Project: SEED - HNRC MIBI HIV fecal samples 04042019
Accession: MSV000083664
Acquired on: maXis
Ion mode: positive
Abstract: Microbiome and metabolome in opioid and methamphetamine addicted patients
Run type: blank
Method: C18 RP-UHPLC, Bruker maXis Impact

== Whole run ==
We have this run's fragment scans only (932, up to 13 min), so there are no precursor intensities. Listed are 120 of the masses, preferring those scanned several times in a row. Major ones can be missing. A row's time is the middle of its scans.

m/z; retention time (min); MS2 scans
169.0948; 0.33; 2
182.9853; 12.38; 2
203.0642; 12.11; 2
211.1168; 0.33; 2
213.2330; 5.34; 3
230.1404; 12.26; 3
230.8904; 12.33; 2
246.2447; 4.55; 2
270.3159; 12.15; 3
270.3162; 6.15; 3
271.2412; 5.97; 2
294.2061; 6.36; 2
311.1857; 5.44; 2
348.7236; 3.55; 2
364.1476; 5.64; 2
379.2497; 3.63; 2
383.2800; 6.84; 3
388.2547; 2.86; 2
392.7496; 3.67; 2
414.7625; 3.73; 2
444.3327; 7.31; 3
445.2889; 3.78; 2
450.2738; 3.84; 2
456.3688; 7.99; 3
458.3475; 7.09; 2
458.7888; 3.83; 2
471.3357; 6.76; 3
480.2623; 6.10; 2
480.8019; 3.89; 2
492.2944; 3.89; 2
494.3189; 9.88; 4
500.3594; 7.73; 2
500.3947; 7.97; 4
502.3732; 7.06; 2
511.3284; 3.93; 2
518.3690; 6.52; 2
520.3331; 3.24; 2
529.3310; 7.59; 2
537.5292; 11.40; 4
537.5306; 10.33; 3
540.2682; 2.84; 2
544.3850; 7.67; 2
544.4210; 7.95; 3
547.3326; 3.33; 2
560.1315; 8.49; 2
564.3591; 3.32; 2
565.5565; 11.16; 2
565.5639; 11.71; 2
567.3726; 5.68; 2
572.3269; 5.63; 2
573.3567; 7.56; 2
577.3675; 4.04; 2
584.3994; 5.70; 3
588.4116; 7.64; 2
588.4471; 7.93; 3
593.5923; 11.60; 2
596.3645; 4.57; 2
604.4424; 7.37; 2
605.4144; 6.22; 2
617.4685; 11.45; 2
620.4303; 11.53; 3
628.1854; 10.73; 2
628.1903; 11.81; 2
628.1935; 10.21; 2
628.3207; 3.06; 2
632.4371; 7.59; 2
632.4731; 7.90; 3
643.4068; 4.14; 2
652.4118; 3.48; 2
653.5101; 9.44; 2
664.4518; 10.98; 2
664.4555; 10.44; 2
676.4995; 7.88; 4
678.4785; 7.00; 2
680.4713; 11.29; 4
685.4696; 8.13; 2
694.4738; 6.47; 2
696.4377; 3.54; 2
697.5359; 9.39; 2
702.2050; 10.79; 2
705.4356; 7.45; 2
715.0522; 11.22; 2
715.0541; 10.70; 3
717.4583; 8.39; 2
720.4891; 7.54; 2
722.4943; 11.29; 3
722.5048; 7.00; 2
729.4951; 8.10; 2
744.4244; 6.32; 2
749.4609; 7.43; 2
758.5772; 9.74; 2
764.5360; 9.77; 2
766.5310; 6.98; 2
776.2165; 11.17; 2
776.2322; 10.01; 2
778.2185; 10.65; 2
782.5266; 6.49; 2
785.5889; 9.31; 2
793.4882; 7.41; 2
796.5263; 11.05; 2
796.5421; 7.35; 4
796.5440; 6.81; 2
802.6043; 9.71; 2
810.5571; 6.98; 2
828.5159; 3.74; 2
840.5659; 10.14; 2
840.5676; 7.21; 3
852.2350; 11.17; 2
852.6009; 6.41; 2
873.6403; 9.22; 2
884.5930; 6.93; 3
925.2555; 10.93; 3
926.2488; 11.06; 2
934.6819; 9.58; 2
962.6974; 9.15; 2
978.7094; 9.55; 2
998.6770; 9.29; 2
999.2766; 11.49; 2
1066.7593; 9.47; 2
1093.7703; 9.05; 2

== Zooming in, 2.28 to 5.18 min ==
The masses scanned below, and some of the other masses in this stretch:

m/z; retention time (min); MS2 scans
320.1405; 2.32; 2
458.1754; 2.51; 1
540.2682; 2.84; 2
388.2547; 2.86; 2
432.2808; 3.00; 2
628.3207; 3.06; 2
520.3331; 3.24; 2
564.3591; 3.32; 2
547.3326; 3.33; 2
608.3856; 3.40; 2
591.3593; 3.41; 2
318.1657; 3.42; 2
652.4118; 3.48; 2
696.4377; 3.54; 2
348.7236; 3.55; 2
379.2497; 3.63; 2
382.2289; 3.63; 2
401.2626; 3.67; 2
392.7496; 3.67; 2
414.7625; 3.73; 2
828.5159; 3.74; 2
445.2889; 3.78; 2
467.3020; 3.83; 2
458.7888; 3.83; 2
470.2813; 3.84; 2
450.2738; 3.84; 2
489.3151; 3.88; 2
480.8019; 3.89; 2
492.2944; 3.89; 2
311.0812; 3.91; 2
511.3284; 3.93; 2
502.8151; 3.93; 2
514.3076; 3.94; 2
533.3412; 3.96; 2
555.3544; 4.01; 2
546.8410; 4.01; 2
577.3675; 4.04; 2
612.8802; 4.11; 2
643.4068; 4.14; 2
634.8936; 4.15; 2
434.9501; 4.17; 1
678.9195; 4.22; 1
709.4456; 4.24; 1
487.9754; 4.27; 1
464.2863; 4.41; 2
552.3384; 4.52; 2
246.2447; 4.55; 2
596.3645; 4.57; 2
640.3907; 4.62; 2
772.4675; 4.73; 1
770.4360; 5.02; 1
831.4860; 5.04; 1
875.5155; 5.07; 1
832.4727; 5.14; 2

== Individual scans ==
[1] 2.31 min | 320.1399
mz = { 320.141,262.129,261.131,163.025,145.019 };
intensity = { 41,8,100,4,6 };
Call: Best ion formula, uncertain: C12H24NaO8+. The selected precursor is its M+1 isotope peak. Confidence 0.80.

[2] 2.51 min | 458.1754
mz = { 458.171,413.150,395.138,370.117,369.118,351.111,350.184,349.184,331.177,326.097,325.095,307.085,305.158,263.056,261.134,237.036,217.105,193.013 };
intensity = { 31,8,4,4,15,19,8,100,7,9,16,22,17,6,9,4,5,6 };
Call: Tentatively O=S(=O)(O)CCOCCOCCOCCOCCOCCOCCOCCO (C16H34O11S, [M+Na]+). The selected precursor is its M+1 isotope peak. Confidence 0.64.

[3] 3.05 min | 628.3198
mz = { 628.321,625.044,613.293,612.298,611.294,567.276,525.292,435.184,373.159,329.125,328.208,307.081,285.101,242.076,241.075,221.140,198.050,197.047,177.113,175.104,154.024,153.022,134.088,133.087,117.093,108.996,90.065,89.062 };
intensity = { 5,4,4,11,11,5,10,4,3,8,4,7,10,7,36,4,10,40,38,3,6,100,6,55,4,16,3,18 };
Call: Neutral losses: NH3 to 611.294.

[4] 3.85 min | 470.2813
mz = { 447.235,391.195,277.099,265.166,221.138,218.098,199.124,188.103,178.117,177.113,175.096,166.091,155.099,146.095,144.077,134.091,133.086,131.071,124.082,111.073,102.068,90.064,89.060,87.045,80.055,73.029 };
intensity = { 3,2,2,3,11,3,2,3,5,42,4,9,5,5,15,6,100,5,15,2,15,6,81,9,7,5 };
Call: Low-mass fragments fit 89.060 C4H9O2+, 87.045 C4H7O2+. Possible markers: 89.060 (polyethylene glycol unit).

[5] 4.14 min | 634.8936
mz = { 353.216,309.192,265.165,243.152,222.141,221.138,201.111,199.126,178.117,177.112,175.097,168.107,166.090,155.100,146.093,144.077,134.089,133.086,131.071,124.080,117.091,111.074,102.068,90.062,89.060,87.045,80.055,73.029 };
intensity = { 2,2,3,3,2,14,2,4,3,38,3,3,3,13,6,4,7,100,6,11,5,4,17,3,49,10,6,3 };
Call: Low-mass fragments fit 89.060 C4H9O2+, 87.045 C4H7O2+. Possible markers: 89.060 (polyethylene glycol unit).

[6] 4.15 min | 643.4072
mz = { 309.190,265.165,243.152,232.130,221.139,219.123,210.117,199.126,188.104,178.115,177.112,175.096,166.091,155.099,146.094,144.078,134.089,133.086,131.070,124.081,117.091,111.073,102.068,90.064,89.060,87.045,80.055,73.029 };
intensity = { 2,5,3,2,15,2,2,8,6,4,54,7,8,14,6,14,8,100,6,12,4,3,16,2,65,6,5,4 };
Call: Low-mass fragments fit 89.060 C4H9O2+, 87.045 C4H7O2+. Possible markers: 89.060 (polyethylene glycol unit).

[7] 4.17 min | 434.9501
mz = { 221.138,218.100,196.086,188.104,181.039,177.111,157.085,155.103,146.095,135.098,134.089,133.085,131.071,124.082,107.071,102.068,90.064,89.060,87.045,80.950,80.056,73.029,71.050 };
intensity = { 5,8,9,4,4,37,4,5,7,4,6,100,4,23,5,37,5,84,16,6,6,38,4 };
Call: Low-mass fragments fit 89.060 C4H9O2+, 87.045 C4H7O2+, 73.029 C3H5O2+. Possible markers: 89.060 (polyethylene glycol unit).

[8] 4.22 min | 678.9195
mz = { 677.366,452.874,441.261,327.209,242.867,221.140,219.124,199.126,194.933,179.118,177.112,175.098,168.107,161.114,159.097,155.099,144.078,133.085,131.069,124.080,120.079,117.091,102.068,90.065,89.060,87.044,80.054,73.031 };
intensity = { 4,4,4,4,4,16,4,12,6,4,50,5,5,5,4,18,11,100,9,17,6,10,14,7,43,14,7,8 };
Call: Low-mass fragments fit 89.060 C4H9O2+, 87.044 C4H7O2+. Possible markers: 89.060 (polyethylene glycol unit).

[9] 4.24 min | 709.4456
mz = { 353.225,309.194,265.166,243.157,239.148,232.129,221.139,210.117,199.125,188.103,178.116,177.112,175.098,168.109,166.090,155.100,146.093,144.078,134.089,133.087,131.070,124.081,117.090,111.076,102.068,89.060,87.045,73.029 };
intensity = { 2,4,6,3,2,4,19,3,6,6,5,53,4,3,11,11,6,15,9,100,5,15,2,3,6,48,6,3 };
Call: Low-mass fragments fit 89.060 C4H9O2+, 87.045 C4H7O2+. Possible markers: 89.060 (polyethylene glycol unit).

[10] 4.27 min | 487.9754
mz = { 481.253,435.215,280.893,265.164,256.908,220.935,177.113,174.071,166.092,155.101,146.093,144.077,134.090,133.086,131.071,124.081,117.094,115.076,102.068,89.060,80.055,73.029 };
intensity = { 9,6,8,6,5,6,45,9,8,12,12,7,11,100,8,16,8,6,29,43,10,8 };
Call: Low-mass fragments fit 89.060 C4H9O2+, 73.029 C3H5O2+. Possible markers: 89.060 (polyethylene glycol unit).

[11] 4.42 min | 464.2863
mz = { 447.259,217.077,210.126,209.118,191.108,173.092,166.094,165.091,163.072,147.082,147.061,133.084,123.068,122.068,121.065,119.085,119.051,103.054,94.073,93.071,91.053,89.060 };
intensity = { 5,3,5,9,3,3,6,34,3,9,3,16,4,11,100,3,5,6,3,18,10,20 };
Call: Tentatively OCCOCCOCCOCCOCCOCCOCCOCCOc1ccccc1 (C22H38O9, [M+NH4]+). Confidence 0.65. Class: Phenol ethers.
Fragment ions: 89.060 C4H9O2+ | 93.071 C7H9+ | 103.054 C8H7+ | 119.051 C8H7O+ | 121.065 C8H9O+ | 165.091 C10H13O2+ | 209.118 C12H17O3+ | 447.259 C22H39O9+
Candidates for C22H38O9 [M+NH4]+, with the chance of each: OCCOCCOCCOCCOCCOCCOCCOCCOc1ccccc1: 0.65 | something else: 0.35

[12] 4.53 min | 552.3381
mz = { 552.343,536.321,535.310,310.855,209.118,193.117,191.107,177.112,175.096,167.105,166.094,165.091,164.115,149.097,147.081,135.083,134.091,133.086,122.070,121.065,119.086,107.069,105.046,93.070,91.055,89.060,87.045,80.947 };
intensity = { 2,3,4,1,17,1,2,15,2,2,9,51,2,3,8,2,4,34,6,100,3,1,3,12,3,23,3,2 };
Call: Likely OCCOCCOCCOCCOCCOCCOCCOCCOCCOCCOc1ccccc1 (C26H46O11, [M+NH4]+). Confidence 0.73. Class: Phenol ethers.
Fragment ions: 89.060 C4H9O2+ | 93.070 C7H9+ | 121.065 C8H9O+ | 165.091 C10H13O2+ | 209.118 C12H17O3+ | 552.343 C26H50NO11+ precursor
Candidates for C26H46O11 [M+NH4]+, with the chance of each: OCCOCCOCCOCCOCCOCCOCCOCCOCCOCCOc1ccccc1: 0.73 | something else: 0.27

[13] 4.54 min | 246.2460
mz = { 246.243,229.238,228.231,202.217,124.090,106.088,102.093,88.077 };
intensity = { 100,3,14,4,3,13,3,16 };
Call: Low-mass fragments fit 106.088 C4H12NO2+, 88.077 C4H10NO+.

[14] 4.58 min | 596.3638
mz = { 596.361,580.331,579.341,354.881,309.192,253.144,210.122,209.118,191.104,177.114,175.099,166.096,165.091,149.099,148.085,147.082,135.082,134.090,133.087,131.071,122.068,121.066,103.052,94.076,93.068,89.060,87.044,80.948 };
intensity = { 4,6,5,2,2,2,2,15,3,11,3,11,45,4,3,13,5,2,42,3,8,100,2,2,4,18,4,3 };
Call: Likely OCCOCCOCCOCCOCCOCCOCCOCCOCCOCCOCCOc1ccccc1 (C28H50O12, [M+NH4]+). Confidence 0.75.
Fragment ions: 89.060 C4H9O2+ | 121.066 C8H9O+ | 135.082 C9H11O+ | 165.091 C10H13O2+ | 209.118 C12H17O3+ | 579.341 C28H51O12+ | 580.331 C27H50NO12+ | 596.361 C28H54NO12+ precursor
Candidates for C28H50O12 [M+NH4]+, with the chance of each: OCCOCCOCCOCCOCCOCCOCCOCCOCCOCCOCCOc1ccccc1: 0.75 | something else: 0.25

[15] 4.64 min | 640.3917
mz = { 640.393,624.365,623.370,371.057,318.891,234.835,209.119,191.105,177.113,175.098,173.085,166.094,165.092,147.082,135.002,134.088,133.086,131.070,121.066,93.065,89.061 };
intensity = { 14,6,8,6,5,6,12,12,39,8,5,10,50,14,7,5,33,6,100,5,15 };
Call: Likely OCCOCCOCCOCCOCCOCCOCCOCCOCCOCCOCCOCCOc1ccccc1 (C30H54O13, [M+NH4]+). Confidence 0.73.
Fragment ions: 89.061 C4H9O2+ | 121.066 C8H9O+ | 165.092 C10H13O2+ | 175.098 C8H15O4+ | 209.119 C12H17O3+ | 623.370 C30H55O13+ | 624.365 C29H54NO13+ | 640.393 C30H58NO13+ precursor
Candidates for C30H54O13 [M+NH4]+, with the chance of each: OCCOCCOCCOCCOCCOCCOCCOCCOCCOCCOCCOCCOc1ccccc1: 0.73 | something else: 0.27

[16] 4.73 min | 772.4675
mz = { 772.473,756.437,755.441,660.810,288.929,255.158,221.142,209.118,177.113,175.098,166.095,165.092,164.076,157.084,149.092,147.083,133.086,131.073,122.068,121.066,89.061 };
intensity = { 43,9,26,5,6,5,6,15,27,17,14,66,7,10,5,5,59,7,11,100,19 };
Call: Likely OCCOCCOCCOCCOCCOCCOCCOCCOCCOCCOCCOCCOCCOCCOCCOc1ccccc1 (C36H66O16, [M+NH4]+). Confidence 0.73.
Fragment ions: 89.061 C4H9O2+ | 121.066 C8H9O+ | 165.092 C10H13O2+ | 175.098 C8H15O4+ | 209.118 C12H17O3+ | 255.158 C14H23O4+ | 755.441 C36H67O16+ | 756.437 C35H66NO16+ | 772.473 C36H70NO16+ precursor
Candidates for C36H66O16 [M+NH4]+, with the chance of each: OCCOCCOCCOCCOCCOCCOCCOCCOCCOCCOCCOCCOCCOCCOCCOc1ccccc1: 0.73 | something else: 0.27

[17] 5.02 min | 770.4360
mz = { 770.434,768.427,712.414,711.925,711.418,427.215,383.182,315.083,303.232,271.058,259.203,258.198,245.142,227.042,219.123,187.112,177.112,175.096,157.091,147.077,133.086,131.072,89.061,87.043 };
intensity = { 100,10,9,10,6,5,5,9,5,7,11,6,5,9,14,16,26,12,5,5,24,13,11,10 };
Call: Low-mass fragments fit 89.061 C4H9O2+, 87.043 C4H7O2+. Possible markers: 89.061 (polyethylene glycol unit).

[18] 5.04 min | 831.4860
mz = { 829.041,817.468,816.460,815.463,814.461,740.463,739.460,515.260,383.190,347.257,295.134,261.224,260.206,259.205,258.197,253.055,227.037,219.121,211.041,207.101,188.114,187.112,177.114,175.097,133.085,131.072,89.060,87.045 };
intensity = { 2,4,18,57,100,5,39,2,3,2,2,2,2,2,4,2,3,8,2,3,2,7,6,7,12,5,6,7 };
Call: Neutral losses: NH3 to 814.461. Low-mass fragments fit 89.060 C4H9O2+, 87.045 C4H7O2+.

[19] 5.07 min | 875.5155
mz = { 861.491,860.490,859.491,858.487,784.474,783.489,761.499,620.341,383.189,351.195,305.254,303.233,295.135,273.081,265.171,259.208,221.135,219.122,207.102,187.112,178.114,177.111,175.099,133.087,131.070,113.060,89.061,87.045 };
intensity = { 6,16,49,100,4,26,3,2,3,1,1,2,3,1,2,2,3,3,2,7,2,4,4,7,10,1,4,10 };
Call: Neutral losses: NH3 to 858.487. Low-mass fragments fit 87.045 C4H7O2+.

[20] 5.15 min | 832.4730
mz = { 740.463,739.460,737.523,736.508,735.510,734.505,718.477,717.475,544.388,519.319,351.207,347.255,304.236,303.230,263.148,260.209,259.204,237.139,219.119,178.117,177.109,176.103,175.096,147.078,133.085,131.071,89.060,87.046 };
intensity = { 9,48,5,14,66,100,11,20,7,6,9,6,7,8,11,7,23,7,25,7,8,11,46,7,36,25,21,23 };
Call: Low-mass fragments fit 89.060 C4H9O2+, 87.046 C4H7O2+. Possible markers: 89.060 (polyethylene glycol unit).

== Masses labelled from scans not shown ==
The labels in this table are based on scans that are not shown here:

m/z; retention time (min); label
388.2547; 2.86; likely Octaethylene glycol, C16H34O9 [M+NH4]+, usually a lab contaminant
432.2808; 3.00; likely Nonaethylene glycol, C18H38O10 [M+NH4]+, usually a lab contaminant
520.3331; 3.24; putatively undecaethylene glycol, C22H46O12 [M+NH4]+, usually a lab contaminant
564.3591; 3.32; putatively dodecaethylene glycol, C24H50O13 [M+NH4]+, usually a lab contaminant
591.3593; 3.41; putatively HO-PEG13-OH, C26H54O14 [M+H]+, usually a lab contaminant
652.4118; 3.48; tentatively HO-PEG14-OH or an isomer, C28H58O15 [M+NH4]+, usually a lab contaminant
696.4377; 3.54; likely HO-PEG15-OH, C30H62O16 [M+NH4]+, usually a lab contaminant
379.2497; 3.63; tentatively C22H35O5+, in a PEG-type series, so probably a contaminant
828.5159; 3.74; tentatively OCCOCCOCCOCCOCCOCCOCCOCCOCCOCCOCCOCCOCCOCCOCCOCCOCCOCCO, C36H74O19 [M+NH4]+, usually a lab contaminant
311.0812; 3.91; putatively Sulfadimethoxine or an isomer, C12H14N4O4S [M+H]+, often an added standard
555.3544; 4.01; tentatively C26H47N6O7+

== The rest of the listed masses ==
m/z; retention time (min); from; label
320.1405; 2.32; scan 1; perhaps an isotope peak of C12H24NaO8+
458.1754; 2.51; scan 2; perhaps an isotope peak of C16H34NaO11S+
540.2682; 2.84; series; probably a PEG-type polymer or detergent, in a series 44.026 Da apart in neutral mass
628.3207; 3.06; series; probably a PEG-type polymer or detergent, in a series 44.026 Da apart in neutral mass
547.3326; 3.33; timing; probably [M+H]+ of the molecule that gives 564.3591 (putatively dodecaethylene glycol), usually a lab contaminant
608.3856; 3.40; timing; probably [M+NH4]+ of the molecule that gives 591.3593 (putatively HO-PEG13-OH), usually a lab contaminant
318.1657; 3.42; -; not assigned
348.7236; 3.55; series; probably a PEG-type polymer or detergent, in a series 44.026 Da apart in neutral mass
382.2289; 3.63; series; probably a PEG-type polymer or detergent, in a series 44.026 Da apart in neutral mass
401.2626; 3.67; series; probably a PEG-type polymer or detergent, in a series 44.026 Da apart in neutral mass
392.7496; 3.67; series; probably a PEG-type polymer or detergent, in a series 44.026 Da apart in neutral mass
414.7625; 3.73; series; probably a PEG-type polymer or detergent, in a series 44.026 Da apart in neutral mass
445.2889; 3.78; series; probably a PEG-type polymer or detergent, in a series 44.026 Da apart in neutral mass
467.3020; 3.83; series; probably a PEG-type polymer or detergent, in a series 44.026 Da apart in neutral mass
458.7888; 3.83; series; probably a PEG-type polymer or detergent, in a series 44.026 Da apart in neutral mass
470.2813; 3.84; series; probably a PEG-type polymer or detergent, in a series 44.026 Da apart in neutral mass
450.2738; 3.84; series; probably a PEG-type polymer or detergent, in a series 44.026 Da apart in neutral mass
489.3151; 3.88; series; probably a PEG-type polymer or detergent, in a series 44.026 Da apart in neutral mass
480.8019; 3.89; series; probably a PEG-type polymer or detergent, in a series 44.026 Da apart in neutral mass
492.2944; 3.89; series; probably a PEG-type polymer or detergent, in a series 44.026 Da apart in neutral mass
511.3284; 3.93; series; probably a PEG-type polymer or detergent, in a series 44.026 Da apart in neutral mass
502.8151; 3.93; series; probably a PEG-type polymer or detergent, in a series 44.026 Da apart in neutral mass
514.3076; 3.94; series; probably a PEG-type polymer or detergent, in a series 44.026 Da apart in neutral mass
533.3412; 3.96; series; probably a PEG-type polymer or detergent, in a series 44.026 Da apart in neutral mass
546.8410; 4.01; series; probably a PEG-type polymer or detergent, in a series 44.026 Da apart in neutral mass
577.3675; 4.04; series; probably a PEG-type polymer or detergent, in a series 44.026 Da apart in neutral mass
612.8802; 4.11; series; probably a PEG-type polymer or detergent, in a series 44.026 Da apart in neutral mass
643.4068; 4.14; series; probably a PEG-type polymer or detergent, in a series 44.026 Da apart in neutral mass
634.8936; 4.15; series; probably a PEG-type polymer or detergent, in a series 44.026 Da apart in neutral mass
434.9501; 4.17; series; probably a PEG-type polymer or detergent, in a series 44.026 Da apart in neutral mass
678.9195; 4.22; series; probably a PEG-type polymer or detergent, in a series 44.026 Da apart in neutral mass
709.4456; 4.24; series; probably a PEG-type polymer or detergent, in a series 44.026 Da apart in neutral mass
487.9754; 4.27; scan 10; not assigned
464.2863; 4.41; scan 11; tentatively OCCOCCOCCOCCOCCOCCOCCOCCOc1ccccc1, C22H38O9 [M+NH4]+, usually a lab contaminant
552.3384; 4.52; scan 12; likely OCCOCCOCCOCCOCCOCCOCCOCCOCCOCCOc1ccccc1, C26H46O11 [M+NH4]+, usually a lab contaminant
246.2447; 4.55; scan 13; not assigned
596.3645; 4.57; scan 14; likely OCCOCCOCCOCCOCCOCCOCCOCCOCCOCCOCCOc1ccccc1, C28H50O12 [M+NH4]+, usually a lab contaminant
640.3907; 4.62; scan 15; likely OCCOCCOCCOCCOCCOCCOCCOCCOCCOCCOCCOCCOc1ccccc1, C30H54O13 [M+NH4]+, usually a lab contaminant
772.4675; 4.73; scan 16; likely OCCOCCOCCOCCOCCOCCOCCOCCOCCOCCOCCOCCOCCOCCOCCOc1ccccc1, C36H66O16 [M+NH4]+, usually a lab contaminant
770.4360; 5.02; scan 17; not assigned
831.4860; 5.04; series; probably a PEG-type polymer or detergent, in a series 44.026 Da apart in neutral mass
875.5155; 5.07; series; probably a PEG-type polymer or detergent, in a series 44.026 Da apart in neutral mass
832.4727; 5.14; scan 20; not assigned

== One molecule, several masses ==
- At 3.32 min, 2 masses probably come from one molecule, putatively dodecaethylene glycol (C24H50O13), usually a lab contaminant: 564.3591 [M+NH4]+ and 547.3326 [M+H]+.
- At 3.41 min, 2 masses probably come from one molecule, putatively HO-PEG13-OH (C26H54O14), usually a lab contaminant: 591.3593 [M+H]+ and 608.3856 [M+NH4]+.